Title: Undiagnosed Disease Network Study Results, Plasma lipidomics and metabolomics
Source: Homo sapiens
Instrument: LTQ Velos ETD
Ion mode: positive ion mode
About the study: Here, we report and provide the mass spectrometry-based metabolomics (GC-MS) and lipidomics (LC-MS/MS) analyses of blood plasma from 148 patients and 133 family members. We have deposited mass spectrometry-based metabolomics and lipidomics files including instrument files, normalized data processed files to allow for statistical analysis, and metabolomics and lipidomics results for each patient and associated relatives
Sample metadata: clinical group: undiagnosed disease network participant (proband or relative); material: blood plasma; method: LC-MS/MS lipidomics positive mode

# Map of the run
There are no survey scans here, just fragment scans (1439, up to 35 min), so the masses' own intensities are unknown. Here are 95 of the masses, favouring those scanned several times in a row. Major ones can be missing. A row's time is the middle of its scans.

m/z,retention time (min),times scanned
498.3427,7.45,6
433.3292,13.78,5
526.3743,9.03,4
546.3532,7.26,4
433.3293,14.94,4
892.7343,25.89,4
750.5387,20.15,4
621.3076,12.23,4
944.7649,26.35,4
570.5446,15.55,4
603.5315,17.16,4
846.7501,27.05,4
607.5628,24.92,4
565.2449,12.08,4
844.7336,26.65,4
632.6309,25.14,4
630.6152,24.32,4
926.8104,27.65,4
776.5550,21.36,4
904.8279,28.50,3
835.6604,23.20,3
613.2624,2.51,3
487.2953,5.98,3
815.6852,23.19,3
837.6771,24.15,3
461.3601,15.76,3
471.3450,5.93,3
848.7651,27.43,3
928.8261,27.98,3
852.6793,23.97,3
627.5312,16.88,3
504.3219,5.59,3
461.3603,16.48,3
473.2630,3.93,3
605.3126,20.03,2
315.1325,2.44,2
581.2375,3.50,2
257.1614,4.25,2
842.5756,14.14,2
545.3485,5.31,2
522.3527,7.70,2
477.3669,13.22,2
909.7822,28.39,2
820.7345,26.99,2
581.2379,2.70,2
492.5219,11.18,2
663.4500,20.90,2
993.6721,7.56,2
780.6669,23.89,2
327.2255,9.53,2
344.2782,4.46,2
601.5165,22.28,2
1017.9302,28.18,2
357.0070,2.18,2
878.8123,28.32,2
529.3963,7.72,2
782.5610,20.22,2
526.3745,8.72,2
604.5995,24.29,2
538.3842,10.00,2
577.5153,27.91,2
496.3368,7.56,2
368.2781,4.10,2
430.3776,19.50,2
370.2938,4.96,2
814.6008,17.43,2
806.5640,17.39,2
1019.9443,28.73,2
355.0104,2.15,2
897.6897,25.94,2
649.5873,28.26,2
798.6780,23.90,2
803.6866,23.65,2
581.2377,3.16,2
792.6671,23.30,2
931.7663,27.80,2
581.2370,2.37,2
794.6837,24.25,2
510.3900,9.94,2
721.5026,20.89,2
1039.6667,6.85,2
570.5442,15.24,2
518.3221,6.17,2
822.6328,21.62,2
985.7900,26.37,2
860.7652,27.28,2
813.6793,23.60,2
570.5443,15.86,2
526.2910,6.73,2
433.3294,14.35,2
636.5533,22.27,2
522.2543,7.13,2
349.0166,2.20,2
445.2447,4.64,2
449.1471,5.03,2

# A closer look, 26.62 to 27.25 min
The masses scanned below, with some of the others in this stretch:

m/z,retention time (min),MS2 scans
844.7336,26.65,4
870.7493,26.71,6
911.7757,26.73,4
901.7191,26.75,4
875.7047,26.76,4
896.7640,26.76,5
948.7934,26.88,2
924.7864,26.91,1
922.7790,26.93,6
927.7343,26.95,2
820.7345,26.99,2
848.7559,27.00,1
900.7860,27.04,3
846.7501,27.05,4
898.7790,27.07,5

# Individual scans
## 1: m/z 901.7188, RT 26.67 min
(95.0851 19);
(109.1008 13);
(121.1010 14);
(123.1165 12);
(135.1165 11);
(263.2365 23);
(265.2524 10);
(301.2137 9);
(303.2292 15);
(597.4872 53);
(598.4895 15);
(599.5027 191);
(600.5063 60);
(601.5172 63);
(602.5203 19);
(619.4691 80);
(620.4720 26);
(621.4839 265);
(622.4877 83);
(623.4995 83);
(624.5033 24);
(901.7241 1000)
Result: Tentative composition C57H98NaO6+.

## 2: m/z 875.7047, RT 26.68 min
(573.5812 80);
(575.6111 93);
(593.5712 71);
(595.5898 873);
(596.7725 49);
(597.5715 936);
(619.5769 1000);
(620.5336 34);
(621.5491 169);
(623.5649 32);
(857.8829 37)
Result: Composition C55H96NaO6+; not identified further. This scan alone may not settle the call.

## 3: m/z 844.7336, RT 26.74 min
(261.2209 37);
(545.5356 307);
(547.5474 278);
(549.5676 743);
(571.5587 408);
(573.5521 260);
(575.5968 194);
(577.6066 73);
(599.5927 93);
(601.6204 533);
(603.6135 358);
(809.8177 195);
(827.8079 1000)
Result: Tentative composition C53H98NO6+.

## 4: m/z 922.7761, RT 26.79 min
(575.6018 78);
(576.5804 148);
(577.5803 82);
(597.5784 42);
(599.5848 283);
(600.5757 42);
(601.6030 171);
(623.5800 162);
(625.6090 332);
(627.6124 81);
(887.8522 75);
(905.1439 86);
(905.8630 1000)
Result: Composition C59H104NO6+; not identified further. This scan alone may not settle the call.

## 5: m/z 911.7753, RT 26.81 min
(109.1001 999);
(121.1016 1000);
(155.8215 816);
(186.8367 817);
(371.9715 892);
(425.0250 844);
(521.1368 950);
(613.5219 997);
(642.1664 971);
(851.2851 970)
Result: Tentative composition C57H103N2O6+. This ion alone may not settle the call.

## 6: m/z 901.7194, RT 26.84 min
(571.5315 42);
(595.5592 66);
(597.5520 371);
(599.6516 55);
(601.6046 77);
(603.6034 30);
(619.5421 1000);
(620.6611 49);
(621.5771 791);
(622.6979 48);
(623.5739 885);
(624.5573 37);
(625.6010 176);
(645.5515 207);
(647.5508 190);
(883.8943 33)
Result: Ion C57H98NaO6+, likely [M+Na]+ of C57H98O6; structure open. (p = 0.92) Class: Glycerolipids. This scan alone may not settle the call.

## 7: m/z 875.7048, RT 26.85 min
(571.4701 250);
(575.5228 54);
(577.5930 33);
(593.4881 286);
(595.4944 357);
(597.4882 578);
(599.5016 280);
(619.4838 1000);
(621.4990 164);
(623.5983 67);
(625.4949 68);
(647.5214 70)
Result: Composition C55H96NaO6+; not identified further. This scan alone may not settle the call.

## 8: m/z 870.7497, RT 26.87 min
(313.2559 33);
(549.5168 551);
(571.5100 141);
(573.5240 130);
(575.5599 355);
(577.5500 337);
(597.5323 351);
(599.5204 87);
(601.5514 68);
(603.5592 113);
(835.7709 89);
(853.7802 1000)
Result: Composition C55H100NO6+; not identified further. This scan alone may not settle the call.

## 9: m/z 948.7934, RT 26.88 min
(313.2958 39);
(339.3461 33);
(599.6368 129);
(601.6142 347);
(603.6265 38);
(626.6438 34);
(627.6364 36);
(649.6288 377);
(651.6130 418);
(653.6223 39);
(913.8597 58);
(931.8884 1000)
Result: Composition C61H106NO6+; not identified further. (p = 0.94) Class: Glycerolipids. This scan alone may not settle the call.

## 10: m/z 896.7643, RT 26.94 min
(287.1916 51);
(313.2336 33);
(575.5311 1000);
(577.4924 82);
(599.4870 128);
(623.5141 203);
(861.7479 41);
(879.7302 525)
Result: Comes out with scan 6, and the two masses fit one molecule, C57H98O6, as [M+Na]+ there and [M+NH4]+ here. So this ion is probably C57H102NO6+.

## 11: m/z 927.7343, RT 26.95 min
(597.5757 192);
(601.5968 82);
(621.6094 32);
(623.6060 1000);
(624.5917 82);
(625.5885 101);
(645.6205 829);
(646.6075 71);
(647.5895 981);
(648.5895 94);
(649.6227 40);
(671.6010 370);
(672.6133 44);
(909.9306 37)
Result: Composition C59H100NaO6+; not identified further. This scan alone may not settle the call.

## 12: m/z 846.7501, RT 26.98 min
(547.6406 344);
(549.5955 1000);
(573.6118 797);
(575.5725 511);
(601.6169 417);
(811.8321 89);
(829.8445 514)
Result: Fragment formulas: 575.5725 C39H75O2+, 549.5955 C38H77O+. Tentative composition C53H100NO6+.

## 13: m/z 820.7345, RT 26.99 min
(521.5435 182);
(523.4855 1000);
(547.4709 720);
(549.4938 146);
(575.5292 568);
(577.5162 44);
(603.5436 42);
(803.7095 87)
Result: Tentative composition C51H98NO6+.

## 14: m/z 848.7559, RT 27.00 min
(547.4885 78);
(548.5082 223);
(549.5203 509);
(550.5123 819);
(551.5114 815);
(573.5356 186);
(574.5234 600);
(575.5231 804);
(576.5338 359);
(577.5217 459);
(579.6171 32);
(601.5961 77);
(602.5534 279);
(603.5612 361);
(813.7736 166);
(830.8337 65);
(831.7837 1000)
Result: Tentative composition C53H100NO6+. What was isolated is the M+2 isotope of that ion.

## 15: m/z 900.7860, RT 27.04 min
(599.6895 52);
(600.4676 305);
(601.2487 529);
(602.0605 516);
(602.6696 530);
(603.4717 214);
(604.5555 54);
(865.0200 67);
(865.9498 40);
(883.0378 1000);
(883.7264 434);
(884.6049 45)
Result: Tentative composition C57H104NO6+. What was isolated is the M+2 isotope of that ion.

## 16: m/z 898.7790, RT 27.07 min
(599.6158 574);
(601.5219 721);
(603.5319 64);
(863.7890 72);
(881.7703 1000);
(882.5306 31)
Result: Composition C57H104NO6+; not identified further. This scan alone may not settle the call.

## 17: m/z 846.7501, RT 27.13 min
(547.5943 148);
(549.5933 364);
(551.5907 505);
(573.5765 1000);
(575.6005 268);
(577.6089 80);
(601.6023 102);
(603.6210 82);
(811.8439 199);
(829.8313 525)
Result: Composition C53H100NO6+; not identified further. This scan alone may not settle the call.

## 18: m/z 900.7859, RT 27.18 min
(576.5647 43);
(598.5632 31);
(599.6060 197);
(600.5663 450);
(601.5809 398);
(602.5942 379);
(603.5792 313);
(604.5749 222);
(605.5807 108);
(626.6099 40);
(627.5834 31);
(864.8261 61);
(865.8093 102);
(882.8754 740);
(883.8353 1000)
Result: Tentative composition C57H104NO6+. What was isolated is the M+2 isotope of that ion.

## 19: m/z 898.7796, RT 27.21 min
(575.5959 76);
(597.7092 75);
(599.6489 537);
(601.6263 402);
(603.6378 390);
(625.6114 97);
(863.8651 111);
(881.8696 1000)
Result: Assigned ions: 601.6263 C42H81O+, 599.6489 C43H83+. Tentative composition C57H104NO6+.

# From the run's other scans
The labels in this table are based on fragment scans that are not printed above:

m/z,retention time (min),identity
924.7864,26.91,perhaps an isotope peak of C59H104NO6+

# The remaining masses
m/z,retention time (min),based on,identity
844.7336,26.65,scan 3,tentatively C53H98NO6+
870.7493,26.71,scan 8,probably C55H100NO6+
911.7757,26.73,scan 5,tentatively C57H103N2O6+
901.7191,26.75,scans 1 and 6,probably C57H98O6 [M+Na]+
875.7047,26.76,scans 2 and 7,probably C55H96NaO6+
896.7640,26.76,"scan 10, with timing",probably [M+NH4]+ of the molecule that gives 901.7191 (C57H98O6)
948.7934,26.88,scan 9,probably C61H106NO6+
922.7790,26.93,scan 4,probably C59H104NO6+
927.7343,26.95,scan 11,probably C59H100NaO6+
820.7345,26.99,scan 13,tentatively C51H98NO6+
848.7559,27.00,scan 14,perhaps an isotope peak of C53H100NO6+
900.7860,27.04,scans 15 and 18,perhaps an isotope peak of C57H104NO6+
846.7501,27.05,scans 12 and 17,tentatively C53H100NO6+
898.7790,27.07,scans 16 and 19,probably C57H104NO6+

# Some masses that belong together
- At 26.75 min, 2 masses probably come from one molecule, C57H98O6: 901.7191 [M+Na]+ and 896.7640 [M+NH4]+.